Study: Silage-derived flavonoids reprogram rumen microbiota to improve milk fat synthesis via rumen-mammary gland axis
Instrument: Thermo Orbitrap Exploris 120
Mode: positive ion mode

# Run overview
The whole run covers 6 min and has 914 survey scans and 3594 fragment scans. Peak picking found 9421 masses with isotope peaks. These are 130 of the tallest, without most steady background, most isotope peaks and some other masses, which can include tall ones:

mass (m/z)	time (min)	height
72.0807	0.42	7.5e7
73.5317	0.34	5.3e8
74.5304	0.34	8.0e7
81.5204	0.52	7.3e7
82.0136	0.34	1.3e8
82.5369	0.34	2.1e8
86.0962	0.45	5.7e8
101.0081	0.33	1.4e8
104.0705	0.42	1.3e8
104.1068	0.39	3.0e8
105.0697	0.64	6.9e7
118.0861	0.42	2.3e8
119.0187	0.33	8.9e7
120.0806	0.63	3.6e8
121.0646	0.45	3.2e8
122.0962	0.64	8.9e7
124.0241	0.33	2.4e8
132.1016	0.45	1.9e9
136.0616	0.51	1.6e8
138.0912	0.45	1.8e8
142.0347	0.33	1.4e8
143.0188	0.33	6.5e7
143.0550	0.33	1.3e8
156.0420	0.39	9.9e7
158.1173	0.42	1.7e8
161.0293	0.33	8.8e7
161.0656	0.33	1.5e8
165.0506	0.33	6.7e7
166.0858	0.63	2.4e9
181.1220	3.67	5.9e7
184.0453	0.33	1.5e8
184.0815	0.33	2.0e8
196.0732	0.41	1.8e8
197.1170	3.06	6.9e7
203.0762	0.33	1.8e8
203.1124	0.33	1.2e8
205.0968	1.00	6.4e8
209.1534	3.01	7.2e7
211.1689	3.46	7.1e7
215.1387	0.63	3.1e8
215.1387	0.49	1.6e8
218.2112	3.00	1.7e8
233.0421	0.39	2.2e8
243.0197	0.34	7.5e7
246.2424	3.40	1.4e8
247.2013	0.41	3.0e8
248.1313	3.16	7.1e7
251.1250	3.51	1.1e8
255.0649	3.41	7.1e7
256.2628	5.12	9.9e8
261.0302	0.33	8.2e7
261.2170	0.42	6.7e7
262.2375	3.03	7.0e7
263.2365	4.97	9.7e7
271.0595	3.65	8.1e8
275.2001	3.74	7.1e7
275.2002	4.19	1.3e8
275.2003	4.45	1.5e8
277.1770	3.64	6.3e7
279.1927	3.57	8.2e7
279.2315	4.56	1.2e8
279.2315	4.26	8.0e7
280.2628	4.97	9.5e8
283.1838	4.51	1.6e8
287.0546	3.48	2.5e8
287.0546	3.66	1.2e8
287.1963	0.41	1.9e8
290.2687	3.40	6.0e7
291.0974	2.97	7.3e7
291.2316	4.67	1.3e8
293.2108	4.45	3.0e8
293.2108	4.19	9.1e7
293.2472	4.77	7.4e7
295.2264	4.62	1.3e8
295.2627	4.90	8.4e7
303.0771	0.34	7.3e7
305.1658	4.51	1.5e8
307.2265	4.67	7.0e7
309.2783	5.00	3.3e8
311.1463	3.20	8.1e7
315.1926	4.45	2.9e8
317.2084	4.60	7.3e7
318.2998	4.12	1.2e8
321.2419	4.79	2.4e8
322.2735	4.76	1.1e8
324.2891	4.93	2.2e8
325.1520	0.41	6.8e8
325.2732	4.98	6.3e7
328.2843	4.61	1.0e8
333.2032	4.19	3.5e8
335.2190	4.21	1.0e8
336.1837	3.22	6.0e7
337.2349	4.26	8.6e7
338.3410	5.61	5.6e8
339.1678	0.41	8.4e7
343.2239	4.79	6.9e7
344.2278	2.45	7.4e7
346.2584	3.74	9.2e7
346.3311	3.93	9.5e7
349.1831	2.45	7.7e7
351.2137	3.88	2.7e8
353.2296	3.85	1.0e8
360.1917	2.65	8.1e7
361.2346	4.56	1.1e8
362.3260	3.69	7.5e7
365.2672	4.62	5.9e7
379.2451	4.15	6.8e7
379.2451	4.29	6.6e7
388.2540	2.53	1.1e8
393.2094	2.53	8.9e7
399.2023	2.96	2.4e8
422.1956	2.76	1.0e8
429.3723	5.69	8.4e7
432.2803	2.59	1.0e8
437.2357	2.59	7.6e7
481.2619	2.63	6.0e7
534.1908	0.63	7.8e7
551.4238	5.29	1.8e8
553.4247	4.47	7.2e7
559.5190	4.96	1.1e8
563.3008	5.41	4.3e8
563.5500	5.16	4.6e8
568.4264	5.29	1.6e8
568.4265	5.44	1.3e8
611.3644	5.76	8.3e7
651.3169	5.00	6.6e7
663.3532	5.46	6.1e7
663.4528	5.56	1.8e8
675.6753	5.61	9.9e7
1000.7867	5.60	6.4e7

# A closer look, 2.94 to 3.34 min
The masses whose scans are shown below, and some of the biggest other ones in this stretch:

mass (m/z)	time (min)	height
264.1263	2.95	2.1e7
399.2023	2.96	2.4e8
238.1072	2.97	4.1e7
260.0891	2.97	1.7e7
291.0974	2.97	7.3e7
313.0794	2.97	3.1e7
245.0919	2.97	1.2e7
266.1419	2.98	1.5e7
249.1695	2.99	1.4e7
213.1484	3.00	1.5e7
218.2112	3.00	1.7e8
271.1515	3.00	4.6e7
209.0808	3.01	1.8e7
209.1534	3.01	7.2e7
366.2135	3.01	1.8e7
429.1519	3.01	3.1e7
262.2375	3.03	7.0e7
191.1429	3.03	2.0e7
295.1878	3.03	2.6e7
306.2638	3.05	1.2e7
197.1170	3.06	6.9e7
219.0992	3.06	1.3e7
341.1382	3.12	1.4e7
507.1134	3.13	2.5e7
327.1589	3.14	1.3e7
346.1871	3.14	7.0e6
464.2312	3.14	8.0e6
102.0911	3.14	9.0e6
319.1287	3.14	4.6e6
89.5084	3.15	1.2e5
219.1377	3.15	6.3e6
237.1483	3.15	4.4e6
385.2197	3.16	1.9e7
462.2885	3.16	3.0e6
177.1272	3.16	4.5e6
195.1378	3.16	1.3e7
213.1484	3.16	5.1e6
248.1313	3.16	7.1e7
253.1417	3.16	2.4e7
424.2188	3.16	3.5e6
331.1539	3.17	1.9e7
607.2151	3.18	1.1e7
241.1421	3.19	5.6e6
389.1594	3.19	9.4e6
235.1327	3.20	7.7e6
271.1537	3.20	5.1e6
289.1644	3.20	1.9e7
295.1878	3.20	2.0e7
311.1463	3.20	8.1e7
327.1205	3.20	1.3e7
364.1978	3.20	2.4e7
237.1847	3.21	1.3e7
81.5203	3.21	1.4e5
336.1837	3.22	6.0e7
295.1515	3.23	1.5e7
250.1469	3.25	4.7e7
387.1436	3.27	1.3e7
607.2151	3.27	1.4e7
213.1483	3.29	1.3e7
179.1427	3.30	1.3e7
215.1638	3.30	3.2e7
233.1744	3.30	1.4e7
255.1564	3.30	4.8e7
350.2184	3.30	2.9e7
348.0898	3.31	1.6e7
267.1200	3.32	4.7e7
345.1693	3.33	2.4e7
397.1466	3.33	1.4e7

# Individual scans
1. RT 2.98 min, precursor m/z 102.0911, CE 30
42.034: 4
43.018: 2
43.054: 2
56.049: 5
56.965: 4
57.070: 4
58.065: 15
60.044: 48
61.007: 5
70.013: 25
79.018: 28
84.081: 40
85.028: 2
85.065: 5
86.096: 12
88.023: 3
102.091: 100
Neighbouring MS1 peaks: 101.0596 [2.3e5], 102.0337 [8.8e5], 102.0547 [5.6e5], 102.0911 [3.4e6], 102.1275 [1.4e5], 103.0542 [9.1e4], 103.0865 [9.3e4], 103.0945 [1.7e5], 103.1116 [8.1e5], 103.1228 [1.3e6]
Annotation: The ion is C5H12NO+. May be an in-source fragment. Confidence 0.98.
Peak formulas, by exact mass:
42.034 = C2H4N+ loss of C3H8O
43.018 = C2H3O+ loss of C3H9N
43.054 = C3H7+ loss of C2H5NO
56.049 = C3H6N+ loss of C2H6O
57.070 = C4H9+ loss of CH3NO
58.065 = C3H8N+ loss of C2H4O
60.044 = C2H6NO+ loss of C3H6
84.081 = C5H10N+ loss of H2O
85.065 = C5H9O+ loss of NH3
102.091 = C5H12NO+ precursor

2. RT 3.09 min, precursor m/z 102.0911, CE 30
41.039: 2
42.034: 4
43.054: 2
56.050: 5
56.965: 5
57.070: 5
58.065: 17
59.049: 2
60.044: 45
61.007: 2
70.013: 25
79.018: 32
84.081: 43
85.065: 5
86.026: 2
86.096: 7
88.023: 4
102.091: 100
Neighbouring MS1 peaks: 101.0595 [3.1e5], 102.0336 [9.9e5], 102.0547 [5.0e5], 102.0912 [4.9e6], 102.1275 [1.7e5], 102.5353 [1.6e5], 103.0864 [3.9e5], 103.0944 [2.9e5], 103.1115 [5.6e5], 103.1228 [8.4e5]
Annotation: The ion is C5H12NO+. Confidence 0.98.
Peak formulas, by exact mass:
41.039 = C3H5+ loss of C2H7NO
42.034 = C2H4N+ loss of C3H8O
43.054 = C3H7+ loss of C2H5NO
56.050 = C3H6N+ loss of C2H6O
57.070 = C4H9+ loss of CH3NO
58.065 = C3H8N+ loss of C2H4O
59.049 = C3H7O+ loss of C2H5N
60.044 = C2H6NO+ loss of C3H6
84.081 = C5H10N+ loss of H2O
85.065 = C5H9O+ loss of NH3
102.091 = C5H12NO+ precursor

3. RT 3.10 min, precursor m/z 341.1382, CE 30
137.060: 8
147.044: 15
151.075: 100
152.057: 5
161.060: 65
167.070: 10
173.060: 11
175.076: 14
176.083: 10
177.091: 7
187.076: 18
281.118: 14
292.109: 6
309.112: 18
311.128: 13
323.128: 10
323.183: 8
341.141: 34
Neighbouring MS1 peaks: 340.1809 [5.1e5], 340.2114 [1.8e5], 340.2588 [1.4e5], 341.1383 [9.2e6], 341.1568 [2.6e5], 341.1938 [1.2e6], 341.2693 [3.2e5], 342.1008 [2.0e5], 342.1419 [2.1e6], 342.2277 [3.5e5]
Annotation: The ion is C20H21O5+. Confidence 0.99.
Peak formulas, by exact mass:
137.060 = C8H9O2+
147.044 = C9H7O2+
151.075 = C9H11O2+
161.060 = C10H9O2+
167.070 = C9H11O3+
173.060 = C11H9O2+
175.076 = C11H11O2+
177.091 = C11H13O2+
187.076 = C12H11O2+
281.118 = C18H17O3+ loss of C2H4O2
309.112 = C19H17O4+ loss of CH4O
311.128 = C19H19O4+ loss of CH2O
323.128 = C20H19O4+ loss of H2O
341.141 = C20H21O5+ precursor

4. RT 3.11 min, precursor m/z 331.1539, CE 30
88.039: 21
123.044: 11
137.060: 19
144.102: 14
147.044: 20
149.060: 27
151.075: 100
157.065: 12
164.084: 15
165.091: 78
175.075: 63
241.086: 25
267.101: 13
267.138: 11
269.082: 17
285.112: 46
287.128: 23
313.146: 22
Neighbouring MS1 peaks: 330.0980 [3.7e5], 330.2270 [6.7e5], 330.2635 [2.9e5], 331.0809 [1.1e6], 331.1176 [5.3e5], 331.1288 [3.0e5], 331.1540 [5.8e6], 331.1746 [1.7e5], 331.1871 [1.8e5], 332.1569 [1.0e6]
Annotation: Best ion formula, uncertain: C19H23O5+. Confidence 0.87.
Peak formulas, by exact mass:
123.044 = C7H7O2+
137.060 = C8H9O2+
147.044 = C9H7O2+
149.060 = C9H9O2+
151.075 = C9H11O2+
157.065 = C11H9O+
164.084 = C10H12O2+•
165.091 = C10H13O2+
175.075 = C11H11O2+
241.086 = C15H13O3+ loss of C4H10O2
267.101 = C17H15O3+
267.138 = C18H19O2+ loss of CH2O2 + H2O
269.082 = C16H13O4+
285.112 = C17H17O4+ loss of C2H6O
287.128 = C17H19O4+ loss of C2H4O

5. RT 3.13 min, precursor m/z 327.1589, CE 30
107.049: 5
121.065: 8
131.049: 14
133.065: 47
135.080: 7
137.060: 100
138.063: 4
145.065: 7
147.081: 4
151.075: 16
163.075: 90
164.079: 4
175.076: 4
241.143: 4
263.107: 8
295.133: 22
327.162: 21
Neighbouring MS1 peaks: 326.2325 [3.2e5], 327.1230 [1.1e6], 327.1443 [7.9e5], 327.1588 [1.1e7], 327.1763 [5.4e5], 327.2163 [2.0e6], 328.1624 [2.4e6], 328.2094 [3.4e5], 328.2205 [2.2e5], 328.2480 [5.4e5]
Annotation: The ion is C20H23O4+. May be an in-source fragment. Confidence 1.00.
Peak formulas, by exact mass:
107.049 = C7H7O+
121.065 = C8H9O+
131.049 = C9H7O+
133.065 = C9H9O+
135.080 = C9H11O+
137.060 = C8H9O2+
145.065 = C10H9O+
147.081 = C10H11O+
151.075 = C9H11O2+
163.075 = C10H11O2+
175.076 = C11H11O2+
263.107 = C18H15O2+
295.133 = C19H19O3+ loss of CH4O
327.162 = C20H23O4+ precursor

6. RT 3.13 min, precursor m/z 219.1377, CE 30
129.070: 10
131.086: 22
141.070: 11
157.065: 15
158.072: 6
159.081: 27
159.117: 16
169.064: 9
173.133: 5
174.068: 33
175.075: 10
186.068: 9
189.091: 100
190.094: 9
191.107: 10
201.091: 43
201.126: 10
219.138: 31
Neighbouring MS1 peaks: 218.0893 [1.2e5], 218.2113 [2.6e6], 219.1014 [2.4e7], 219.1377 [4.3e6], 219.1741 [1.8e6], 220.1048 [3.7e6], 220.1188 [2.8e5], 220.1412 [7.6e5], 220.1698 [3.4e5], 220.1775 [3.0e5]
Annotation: The ion is C14H19O2+. Confidence 0.93.
Peak formulas, by exact mass:
129.070 = C10H9+ loss of C4H10O2
131.086 = C10H11+ loss of C4H8O2
141.070 = C11H9+
157.065 = C11H9O+
159.081 = C11H11O+ loss of C3H8O
159.117 = C12H15+ loss of C2H4O2
173.133 = C13H17+ loss of CH2O2
175.075 = C11H11O2+ loss of C3H8
189.091 = C12H13O2+ loss of C2H6
191.107 = C12H15O2+ loss of C2H4
219.138 = C14H19O2+ precursor

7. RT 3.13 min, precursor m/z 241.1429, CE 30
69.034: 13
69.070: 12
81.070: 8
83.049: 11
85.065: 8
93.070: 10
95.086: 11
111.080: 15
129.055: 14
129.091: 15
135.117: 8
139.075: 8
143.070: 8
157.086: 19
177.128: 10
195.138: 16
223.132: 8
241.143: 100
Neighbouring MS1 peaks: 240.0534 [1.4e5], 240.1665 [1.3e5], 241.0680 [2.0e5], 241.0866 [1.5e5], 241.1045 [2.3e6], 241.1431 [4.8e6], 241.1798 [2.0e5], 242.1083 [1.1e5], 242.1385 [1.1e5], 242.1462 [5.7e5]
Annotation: C13H21O4+; most likely C13H20O4 as [M+H]+. No structure assigned. Confidence 0.90.
Peak formulas, by exact mass:
69.034 = C4H5O+
69.070 = C5H9+
81.070 = C6H9+
83.049 = C5H7O+
85.065 = C5H9O+
93.070 = C7H9+
95.086 = C7H11+
111.080 = C7H11O+
129.055 = C6H9O3+
129.091 = C7H13O2+
135.117 = C10H15+
139.075 = C8H11O2+
143.070 = C7H11O3+ loss of C6H10O
157.086 = C8H13O3+ loss of C5H8O
177.128 = C12H17O+ loss of CH2O2 + H2O
195.138 = C12H19O2+ loss of CH2O2
223.132 = C13H19O3+ loss of H2O
241.143 = C13H21O4+ precursor

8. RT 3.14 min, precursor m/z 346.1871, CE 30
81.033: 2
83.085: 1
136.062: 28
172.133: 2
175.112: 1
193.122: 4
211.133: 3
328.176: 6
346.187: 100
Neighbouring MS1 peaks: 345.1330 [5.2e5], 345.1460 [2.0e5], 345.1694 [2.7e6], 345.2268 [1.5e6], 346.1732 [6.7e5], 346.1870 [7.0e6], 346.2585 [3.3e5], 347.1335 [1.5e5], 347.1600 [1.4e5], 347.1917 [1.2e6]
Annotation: Level 4: C17H23N5O3 | [M+H]+.
Peak formulas, by exact mass:
81.033 = C5H5O+
83.085 = C6H11+
136.062 = C5H6N5+
172.133 = C9H18NO2+
175.112 = C12H15O+
193.122 = C12H17O2+
211.133 = C12H19O3+
328.176 = C17H22N5O2+ loss of H2O
346.187 = C17H24N5O3+ precursor

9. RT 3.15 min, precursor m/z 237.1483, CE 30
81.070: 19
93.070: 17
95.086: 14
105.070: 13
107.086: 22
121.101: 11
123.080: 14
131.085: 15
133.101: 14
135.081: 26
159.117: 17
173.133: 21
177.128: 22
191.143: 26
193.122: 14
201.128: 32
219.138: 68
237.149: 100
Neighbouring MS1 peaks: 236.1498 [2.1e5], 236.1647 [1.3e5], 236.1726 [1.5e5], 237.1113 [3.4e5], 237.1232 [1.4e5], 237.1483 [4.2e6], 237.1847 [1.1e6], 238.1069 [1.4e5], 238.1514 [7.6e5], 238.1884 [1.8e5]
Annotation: The ion is C14H21O3+. Confidence 1.00.
Peak formulas, by exact mass:
81.070 = C6H9+
93.070 = C7H9+
95.086 = C7H11+
105.070 = C8H9+
107.086 = C8H11+
121.101 = C9H13+
123.080 = C8H11O+
131.085 = C10H11+
133.101 = C10H13+
135.081 = C9H11O+
159.117 = C12H15+ loss of C2H6O3
173.133 = C13H17+ loss of CH2O2 + H2O
177.128 = C12H17O+ loss of C2H4O2
191.143 = C13H19O+ loss of CH2O2
193.122 = C12H17O2+ loss of C2H4O
201.128 = C14H17O+ loss of 2 H2O
219.138 = C14H19O2+ loss of H2O
237.149 = C14H21O3+ precursor

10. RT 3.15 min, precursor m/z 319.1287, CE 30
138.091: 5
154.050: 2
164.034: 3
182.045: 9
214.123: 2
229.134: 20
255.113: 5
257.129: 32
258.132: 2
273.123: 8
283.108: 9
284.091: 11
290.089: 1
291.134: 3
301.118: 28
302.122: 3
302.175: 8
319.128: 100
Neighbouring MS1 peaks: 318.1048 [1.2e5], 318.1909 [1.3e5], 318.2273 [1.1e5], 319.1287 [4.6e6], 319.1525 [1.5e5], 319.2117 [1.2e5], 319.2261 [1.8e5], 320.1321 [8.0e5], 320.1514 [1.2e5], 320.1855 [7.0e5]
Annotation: The ion is C16H19N2O5+. Confidence 0.98.
Peak formulas, by exact mass:
138.091 = C8H12NO+
154.050 = C7H8NO3+
164.034 = C8H6NO3+
182.045 = C8H8NO4+
214.123 = C14H16NO+
229.134 = C14H17N2O+ loss of C2H2O4
255.113 = C15H15N2O2+ loss of CH2O2 + H2O
257.129 = C15H17N2O2+ loss of CH2O3
273.123 = C15H17N2O3+ loss of CH2O2
283.108 = C16H15N2O3+ loss of 2 H2O
284.091 = C16H14NO4+ loss of H2O + NH3
291.134 = C15H19N2O4+ loss of CO
301.118 = C16H17N2O4+ loss of H2O
319.128 = C16H19N2O5+ precursor

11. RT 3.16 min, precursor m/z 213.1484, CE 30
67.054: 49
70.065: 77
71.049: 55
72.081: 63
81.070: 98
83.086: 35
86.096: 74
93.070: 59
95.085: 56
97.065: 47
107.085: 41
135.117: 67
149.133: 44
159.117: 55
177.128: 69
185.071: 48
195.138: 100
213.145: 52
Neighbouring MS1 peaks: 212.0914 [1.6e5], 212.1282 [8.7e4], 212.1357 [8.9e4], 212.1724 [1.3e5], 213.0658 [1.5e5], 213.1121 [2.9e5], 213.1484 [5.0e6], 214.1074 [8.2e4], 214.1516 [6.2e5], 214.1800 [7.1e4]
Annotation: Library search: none. Formula: undetermined. Neutral losses: H2O to 195.138, 2 H2O to 177.128, 3 H2O to 159.117, CH2O2 + H2O to 149.133. Fragments with one fitting formula: 149.133 C11H17+, 135.117 C10H15+, 107.085 C8H11+, 97.065 C6H9O+, 95.085 C7H11+, 93.070 C7H9+, 83.086 C6H11+, 81.070 C6H9+, 71.049 C4H7O+, 67.054 C5H7+.

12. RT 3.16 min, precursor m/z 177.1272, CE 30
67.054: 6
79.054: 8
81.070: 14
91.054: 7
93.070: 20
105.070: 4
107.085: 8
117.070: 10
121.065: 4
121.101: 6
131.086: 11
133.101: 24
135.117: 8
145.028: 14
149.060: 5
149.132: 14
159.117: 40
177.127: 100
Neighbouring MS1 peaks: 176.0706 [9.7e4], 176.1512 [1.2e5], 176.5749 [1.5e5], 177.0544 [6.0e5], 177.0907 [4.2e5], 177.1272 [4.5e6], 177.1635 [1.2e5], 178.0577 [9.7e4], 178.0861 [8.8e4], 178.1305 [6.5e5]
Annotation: Appears at about the same time as scan 9, whose fragments include this mass, so it may be a piece formed before the scan. Going by this scan only: The ion is C12H17O+. Confidence 1.00.
Peak formulas, by exact mass:
67.054 = C5H7+
79.054 = C6H7+ loss of C6H10O
81.070 = C6H9+ loss of C6H8O
91.054 = C7H7+ loss of C5H10O
93.070 = C7H9+ loss of C5H8O
105.070 = C8H9+ loss of C4H8O
107.085 = C8H11+ loss of C4H6O
117.070 = C9H9+ loss of C3H8O
121.065 = C8H9O+ loss of C4H8
121.101 = C9H13+ loss of C3H4O
131.086 = C10H11+ loss of C2H6O
133.101 = C10H13+ loss of C2H4O
135.117 = C10H15+ loss of C2H2O
149.132 = C11H17+ loss of CO
159.117 = C12H15+ loss of H2O
177.127 = C12H17O+ precursor

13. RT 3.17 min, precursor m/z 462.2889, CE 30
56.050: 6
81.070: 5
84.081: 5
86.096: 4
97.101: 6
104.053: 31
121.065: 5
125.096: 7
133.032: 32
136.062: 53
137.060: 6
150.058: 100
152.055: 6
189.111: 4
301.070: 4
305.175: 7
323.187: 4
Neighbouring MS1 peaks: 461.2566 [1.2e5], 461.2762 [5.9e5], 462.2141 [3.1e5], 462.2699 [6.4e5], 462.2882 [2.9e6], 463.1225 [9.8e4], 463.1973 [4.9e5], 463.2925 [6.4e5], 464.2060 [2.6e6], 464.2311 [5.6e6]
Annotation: Best ion formula, uncertain: C23H44NO6S+. A better scan would help confirm this. Confidence 0.70.
Peak formulas, by exact mass:
56.050 = C3H6N+
81.070 = C6H9+
84.081 = C5H10N+
86.096 = C5H12N+
97.101 = C7H13+
104.053 = C4H10NS+
121.065 = C8H9O+
125.096 = C8H13O+
133.032 = C5H9O2S+
137.060 = C8H9O2+
150.058 = C5H12NO2S+
152.055 = C4H10NO5+
189.111 = C9H17O4+

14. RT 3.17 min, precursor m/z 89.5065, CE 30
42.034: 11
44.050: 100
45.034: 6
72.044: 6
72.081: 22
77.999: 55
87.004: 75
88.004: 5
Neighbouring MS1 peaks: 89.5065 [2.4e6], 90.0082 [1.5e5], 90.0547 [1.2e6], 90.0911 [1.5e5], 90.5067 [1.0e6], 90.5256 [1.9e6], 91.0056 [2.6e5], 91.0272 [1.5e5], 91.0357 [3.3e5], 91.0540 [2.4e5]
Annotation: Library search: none. Formula: undetermined.

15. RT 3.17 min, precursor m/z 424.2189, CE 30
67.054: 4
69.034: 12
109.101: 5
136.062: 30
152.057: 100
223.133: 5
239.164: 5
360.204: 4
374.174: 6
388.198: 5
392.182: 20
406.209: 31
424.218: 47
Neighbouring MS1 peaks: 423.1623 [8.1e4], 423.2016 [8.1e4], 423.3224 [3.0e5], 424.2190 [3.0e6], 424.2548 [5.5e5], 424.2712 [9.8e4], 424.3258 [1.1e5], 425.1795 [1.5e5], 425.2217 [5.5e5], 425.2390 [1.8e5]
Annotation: Best ion formula, uncertain: C19H30N5O6+. Confidence 0.69.
Peak formulas, by exact mass:
67.054 = C5H7+
69.034 = C4H5O+
109.101 = C8H13+
136.062 = C5H6N5+
152.057 = C5H6N5O+
223.133 = C13H19O3+
239.164 = C14H23O3+
360.204 = C18H26N5O3+ loss of CH2O2 + H2O
388.198 = C19H26N5O4+ loss of 2 H2O
406.209 = C19H28N5O5+ loss of H2O
424.218 = C19H30N5O6+ precursor

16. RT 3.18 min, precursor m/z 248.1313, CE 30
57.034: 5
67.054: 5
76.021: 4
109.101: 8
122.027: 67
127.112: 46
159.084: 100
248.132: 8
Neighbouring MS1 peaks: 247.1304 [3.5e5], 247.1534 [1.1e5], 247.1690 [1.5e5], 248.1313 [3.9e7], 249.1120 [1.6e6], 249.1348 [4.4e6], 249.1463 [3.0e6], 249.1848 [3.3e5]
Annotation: C11H22NO3S+; most likely C11H21NO3S as [M+H]+. No structure assigned. Confidence 0.99.
Peak formulas, by exact mass:
57.034 = C3H5O+
67.054 = C5H7+
76.021 = C2H6NS+
109.101 = C8H13+
122.027 = C3H8NO2S+
127.112 = C8H15O+
159.084 = C8H15OS+ loss of C3H7NO2
248.132 = C11H22NO3S+ precursor
Possible structures for C11H21NO3S [M+H]+ (probability):
CCCCCC(=O)CCSCC(N)C(=O)O (in silico), p=0.10
none of these, p=0.90

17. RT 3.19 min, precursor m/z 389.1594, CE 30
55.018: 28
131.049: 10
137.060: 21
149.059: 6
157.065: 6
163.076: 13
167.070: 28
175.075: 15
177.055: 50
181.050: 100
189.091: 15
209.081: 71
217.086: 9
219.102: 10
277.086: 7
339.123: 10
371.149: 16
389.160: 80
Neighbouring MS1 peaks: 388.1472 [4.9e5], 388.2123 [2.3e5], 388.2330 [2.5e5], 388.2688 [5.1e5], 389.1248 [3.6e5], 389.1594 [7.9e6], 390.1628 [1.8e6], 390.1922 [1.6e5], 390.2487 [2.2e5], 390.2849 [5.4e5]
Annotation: The ion is C21H25O7+. Confidence 1.00.
Peak formulas, by exact mass:
55.018 = C3H3O+
131.049 = C9H7O+
137.060 = C8H9O2+
149.059 = C9H9O2+
157.065 = C11H9O+
163.076 = C10H11O2+
167.070 = C9H11O3+
175.075 = C11H11O2+
177.055 = C10H9O3+
181.050 = C9H9O4+
189.091 = C12H13O2+
209.081 = C11H13O4+
217.086 = C13H13O3+
219.102 = C13H15O3+
277.086 = C18H13O3+
339.123 = C20H19O5+
371.149 = C21H23O6+ loss of H2O
389.160 = C21H25O7+ precursor

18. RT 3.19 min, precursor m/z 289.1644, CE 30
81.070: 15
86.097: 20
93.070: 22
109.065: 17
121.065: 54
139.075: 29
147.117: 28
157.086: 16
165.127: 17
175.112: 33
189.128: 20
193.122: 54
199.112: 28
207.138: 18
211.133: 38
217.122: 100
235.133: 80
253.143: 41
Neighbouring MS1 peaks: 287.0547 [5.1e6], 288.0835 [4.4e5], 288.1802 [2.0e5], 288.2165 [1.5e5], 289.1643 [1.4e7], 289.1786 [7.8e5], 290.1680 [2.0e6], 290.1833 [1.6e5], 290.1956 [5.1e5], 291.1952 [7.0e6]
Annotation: Formula C14H24O6 ([M+H]+), rings plus double bonds: 3. No structure assigned.
Peak formulas, by exact mass:
81.070 = C6H9+
93.070 = C7H9+
109.065 = C7H9O+
121.065 = C8H9O+
139.075 = C8H11O2+
147.117 = C11H15+
157.086 = C8H13O3+
165.127 = C11H17O+
175.112 = C12H15O+
189.128 = C13H17O+
193.122 = C12H17O2+
199.112 = C14H15O+
207.138 = C13H19O2+
211.133 = C12H19O3+ loss of C2H6O3
217.122 = C14H17O2+
235.133 = C14H19O3+ loss of 3 H2O
253.143 = C14H21O4+ loss of 2 H2O

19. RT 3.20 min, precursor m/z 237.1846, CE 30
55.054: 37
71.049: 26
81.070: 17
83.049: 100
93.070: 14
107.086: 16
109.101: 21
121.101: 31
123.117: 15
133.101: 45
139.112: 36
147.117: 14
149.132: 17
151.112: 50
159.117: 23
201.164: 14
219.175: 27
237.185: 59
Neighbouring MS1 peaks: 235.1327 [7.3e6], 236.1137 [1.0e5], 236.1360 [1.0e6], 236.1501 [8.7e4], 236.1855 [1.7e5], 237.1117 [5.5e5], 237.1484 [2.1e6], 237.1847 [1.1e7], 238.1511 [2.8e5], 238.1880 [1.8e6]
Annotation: The ion is C15H25O2+. Confidence 1.00.
Peak formulas, by exact mass:
55.054 = C4H7+
71.049 = C4H7O+
81.070 = C6H9+
83.049 = C5H7O+
93.070 = C7H9+
107.086 = C8H11+
109.101 = C8H13+
121.101 = C9H13+
123.117 = C9H15+
133.101 = C10H13+
139.112 = C9H15O+ loss of C6H10O
147.117 = C11H15+ loss of C4H10O2
149.132 = C11H17+ loss of C4H8O2
151.112 = C10H15O+ loss of C5H10O
159.117 = C12H15+
201.164 = C15H21+ loss of 2 H2O
219.175 = C15H23O+ loss of H2O
237.185 = C15H25O2+ precursor

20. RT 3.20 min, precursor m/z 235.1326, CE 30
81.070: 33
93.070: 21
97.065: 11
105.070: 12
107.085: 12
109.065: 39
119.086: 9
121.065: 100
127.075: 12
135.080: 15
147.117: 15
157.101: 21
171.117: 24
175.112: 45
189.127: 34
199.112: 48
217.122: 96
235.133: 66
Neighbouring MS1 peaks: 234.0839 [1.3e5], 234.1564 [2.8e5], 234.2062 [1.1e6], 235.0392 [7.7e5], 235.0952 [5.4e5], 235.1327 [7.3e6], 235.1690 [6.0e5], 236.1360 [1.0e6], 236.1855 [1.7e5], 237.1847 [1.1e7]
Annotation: Elutes with scan 18, which has this ion among its fragments, so it may be a piece formed before the scan. Going by this scan only: The ion is C14H19O3+. Confidence 1.00.
Peak formulas, by exact mass:
81.070 = C6H9+
93.070 = C7H9+
97.065 = C6H9O+
105.070 = C8H9+
107.085 = C8H11+
109.065 = C7H9O+
119.086 = C9H11+
121.065 = C8H9O+
127.075 = C7H11O2+
135.080 = C9H11O+
147.117 = C11H15+ loss of C3H4O3
157.101 = C12H13+ loss of C2H6O3
171.117 = C13H15+ loss of CH2O2 + H2O
175.112 = C12H15O+ loss of C2H4O2
189.127 = C13H17O+ loss of CH2O2
199.112 = C14H15O+ loss of 2 H2O
217.122 = C14H17O2+ loss of H2O
235.133 = C14H19O3+ precursor

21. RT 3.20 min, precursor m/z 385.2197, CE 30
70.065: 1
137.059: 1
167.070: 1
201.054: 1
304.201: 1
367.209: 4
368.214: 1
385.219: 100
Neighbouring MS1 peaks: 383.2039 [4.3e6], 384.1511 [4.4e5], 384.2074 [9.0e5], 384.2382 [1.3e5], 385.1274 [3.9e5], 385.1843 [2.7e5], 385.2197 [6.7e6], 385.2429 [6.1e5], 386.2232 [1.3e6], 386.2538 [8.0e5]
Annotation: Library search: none. Formula: undetermined. Neutral losses: H2O to 367.209. Fragments with one fitting formula: 167.070 C9H11O3+, 70.065 C4H8N+.

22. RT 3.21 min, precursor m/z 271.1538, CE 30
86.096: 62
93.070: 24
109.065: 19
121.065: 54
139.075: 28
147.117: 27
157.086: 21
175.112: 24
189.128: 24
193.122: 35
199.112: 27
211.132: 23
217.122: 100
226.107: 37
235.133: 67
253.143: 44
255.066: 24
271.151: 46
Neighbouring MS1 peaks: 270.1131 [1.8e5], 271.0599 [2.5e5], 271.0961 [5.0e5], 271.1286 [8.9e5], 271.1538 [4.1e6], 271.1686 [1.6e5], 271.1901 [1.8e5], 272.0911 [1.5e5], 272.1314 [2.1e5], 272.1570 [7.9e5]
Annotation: Elutes with scan 18, and the two masses fit one molecule, C14H24O6, as [M+H]+ there and [M+H-H2O]+ here. Without that clue: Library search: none. Formula: undetermined. Neutral losses: H2O to 253.143, 2 H2O to 235.133, 3 H2O to 217.122, C2H4O2 to 211.132. Fragments with one fitting formula: 157.086 C8H13O3+, 147.117 C11H15+, 121.065 C8H9O+, 109.065 C7H9O+, 93.070 C7H9+, 86.096 C5H12N+.

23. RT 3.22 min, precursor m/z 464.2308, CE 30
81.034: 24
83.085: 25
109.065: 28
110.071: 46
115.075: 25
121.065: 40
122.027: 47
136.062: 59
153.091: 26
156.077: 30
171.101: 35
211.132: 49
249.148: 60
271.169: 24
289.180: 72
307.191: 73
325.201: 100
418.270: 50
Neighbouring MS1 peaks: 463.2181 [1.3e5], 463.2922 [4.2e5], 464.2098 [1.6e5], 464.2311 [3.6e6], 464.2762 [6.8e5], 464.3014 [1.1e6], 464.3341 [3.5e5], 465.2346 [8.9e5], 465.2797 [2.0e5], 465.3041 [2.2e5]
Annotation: C21H38NO8S+; most likely C21H37NO8S as [M+H]+. No structure assigned. A better scan would help confirm this. Confidence 0.72.
Peak formulas, by exact mass:
81.034 = C5H5O+
83.085 = C6H11+
109.065 = C7H9O+
115.075 = C6H11O2+
121.065 = C8H9O+
122.027 = C3H8NO2S+
153.091 = C9H13O2+
171.101 = C9H15O3+
211.132 = C12H19O3+
249.148 = C15H21O3+
271.169 = C18H23O2+
289.180 = C18H25O3+
307.191 = C18H27O4+
325.201 = C18H29O5+

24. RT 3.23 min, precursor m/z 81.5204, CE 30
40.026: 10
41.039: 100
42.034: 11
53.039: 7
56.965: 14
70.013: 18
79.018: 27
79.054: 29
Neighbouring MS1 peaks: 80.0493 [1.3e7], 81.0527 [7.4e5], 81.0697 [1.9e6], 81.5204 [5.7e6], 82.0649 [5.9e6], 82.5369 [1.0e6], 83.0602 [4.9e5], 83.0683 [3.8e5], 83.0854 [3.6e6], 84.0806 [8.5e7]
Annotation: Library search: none. Formula: undetermined. The spectrum may be mixed.

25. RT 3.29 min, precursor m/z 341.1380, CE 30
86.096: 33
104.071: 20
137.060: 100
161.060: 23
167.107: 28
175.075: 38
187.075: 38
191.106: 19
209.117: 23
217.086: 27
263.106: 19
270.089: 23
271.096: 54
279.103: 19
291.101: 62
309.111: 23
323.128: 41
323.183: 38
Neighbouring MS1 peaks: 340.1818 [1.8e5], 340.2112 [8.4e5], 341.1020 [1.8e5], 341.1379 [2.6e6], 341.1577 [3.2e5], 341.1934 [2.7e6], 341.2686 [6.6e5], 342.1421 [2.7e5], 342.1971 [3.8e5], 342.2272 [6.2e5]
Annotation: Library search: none. Formula: undetermined. Neutral losses: H2O to 323.128. Fragments with one fitting formula: 167.107 C10H15O2+, 137.060 C8H9O2+, 104.071 C4H10NO2+, 86.096 C5H12N+. The spectrum may be mixed.

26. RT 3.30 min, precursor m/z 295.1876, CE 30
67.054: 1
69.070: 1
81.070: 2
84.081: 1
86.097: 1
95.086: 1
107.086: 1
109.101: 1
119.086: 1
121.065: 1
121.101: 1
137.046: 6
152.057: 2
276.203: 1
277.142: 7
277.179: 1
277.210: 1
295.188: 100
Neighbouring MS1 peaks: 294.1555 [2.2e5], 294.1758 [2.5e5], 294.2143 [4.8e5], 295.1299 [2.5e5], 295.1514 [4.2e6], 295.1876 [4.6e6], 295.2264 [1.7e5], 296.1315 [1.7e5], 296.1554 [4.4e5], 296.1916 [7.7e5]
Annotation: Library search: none. Formula: undetermined. Fragments with one fitting formula: 137.046 C5H5N4O+, 109.101 C8H13+, 95.086 C7H11+, 86.097 C5H12N+, 84.081 C5H10N+, 81.070 C6H9+, 69.070 C5H9+, 67.054 C5H7+. The spectrum may be mixed.

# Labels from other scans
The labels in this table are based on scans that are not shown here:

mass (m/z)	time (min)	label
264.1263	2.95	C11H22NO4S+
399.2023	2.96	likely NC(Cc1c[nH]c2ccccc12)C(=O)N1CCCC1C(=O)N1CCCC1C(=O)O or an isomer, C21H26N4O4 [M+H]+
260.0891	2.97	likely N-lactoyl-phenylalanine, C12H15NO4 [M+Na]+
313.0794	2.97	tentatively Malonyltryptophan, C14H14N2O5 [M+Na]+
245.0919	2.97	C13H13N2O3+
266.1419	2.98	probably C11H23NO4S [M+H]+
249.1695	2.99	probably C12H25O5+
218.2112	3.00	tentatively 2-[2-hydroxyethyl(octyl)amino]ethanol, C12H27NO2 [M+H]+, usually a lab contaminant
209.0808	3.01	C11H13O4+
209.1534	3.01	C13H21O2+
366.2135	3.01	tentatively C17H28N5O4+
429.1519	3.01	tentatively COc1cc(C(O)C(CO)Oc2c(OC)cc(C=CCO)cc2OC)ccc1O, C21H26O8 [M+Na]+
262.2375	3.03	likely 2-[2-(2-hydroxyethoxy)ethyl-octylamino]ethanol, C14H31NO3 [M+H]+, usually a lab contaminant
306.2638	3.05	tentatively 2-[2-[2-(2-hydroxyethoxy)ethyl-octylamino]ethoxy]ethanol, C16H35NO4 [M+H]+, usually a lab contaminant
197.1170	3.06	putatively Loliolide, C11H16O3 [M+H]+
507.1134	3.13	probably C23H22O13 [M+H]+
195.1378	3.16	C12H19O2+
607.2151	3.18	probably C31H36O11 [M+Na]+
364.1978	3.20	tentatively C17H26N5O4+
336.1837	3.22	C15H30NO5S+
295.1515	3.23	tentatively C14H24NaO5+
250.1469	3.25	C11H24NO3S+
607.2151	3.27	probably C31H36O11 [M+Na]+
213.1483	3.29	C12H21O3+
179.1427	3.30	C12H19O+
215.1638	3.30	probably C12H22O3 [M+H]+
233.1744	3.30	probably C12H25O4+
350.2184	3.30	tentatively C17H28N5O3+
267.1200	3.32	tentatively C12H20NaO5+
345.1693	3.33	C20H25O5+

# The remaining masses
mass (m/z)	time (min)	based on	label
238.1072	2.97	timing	probably [M+H]+ of the molecule that gives 260.0891 (likely N-lactoyl-phenylalanine)
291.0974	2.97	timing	probably [M+H]+ of the molecule that gives 313.0794 (tentatively Malonyltryptophan)
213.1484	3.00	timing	probably [M+H-2H2O]+ of the molecule that gives 249.1695 (C12H24O5)
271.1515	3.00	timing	probably [M+Na]+ of the molecule that gives 249.1695 (C12H24O5)
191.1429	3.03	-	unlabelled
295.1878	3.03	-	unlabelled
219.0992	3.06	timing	probably [M+Na]+ of the molecule that gives 197.1170 (putatively Loliolide)
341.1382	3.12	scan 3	C20H21O5+
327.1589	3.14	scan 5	C20H23O4+
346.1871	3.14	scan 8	probably C17H23N5O3 [M+H]+
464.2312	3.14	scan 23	probably C21H37NO8S [M+H]+
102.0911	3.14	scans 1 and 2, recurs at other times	C5H12NO+ (perhaps background, or a peak's tail)
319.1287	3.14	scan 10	C16H19N2O5+
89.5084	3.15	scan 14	unlabelled
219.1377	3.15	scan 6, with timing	C14H19O2+, probably an in-source fragment of the molecule that gives 237.1483 (C14H21O3+)
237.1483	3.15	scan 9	C14H21O3+
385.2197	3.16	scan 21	unlabelled
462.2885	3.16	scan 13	tentatively C23H44NO6S+
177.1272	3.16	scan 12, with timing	C12H17O+, probably an in-source fragment of the molecule that gives 237.1483 (C14H21O3+)
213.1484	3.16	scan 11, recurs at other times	unlabelled (perhaps background, or a peak's tail)
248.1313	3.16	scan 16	probably C11H21NO3S [M+H]+
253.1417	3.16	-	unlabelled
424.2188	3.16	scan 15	tentatively C19H30N5O6+
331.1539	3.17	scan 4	tentatively C19H23O5+
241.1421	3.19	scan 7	probably C13H20O4 [M+H]+
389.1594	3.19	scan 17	C21H25O7+
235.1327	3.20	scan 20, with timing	C14H19O3+, probably an in-source fragment of the molecule that gives 289.1644 (C14H24O6)
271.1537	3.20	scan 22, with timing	probably [M+H-H2O]+ of the molecule that gives 289.1644 (C14H24O6)
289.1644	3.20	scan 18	probably C14H24O6 [M+H]+
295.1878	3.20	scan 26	unlabelled
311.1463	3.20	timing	probably [M+Na]+ of the molecule that gives 289.1644 (C14H24O6)
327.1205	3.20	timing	probably [M+K]+ of the molecule that gives 289.1644 (C14H24O6)
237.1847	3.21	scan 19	C15H25O2+
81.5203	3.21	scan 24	unlabelled
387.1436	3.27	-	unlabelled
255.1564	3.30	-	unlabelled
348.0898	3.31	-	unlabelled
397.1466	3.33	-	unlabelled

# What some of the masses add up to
- At 2.97 min, 2 masses probably come from one molecule, likely N-lactoyl-phenylalanine (C12H15NO4): 260.0891 [M+Na]+ and 238.1072 [M+H]+.
- At 2.97 min, 2 masses probably come from one molecule, tentatively Malonyltryptophan (C14H14N2O5): 313.0794 [M+Na]+ and 291.0974 [M+H]+.
- At 2.99 min, 3 masses probably come from one molecule, C12H24O5: 249.1695 [M+H]+, 271.1515 [M+Na]+ and 213.1484 [M+H-2H2O]+.
- At 3.06 min, 2 masses probably come from one molecule, putatively Loliolide (C11H16O3): 197.1170 [M+H]+ and 219.0992 [M+Na]+.
- At 3.20 min, 5 masses probably come from one molecule, C14H24O6: 289.1644 [M+H]+, 311.1463 [M+Na]+, 327.1205 [M+K]+, 271.1537 [M+H-H2O]+ and 235.1327 fragment.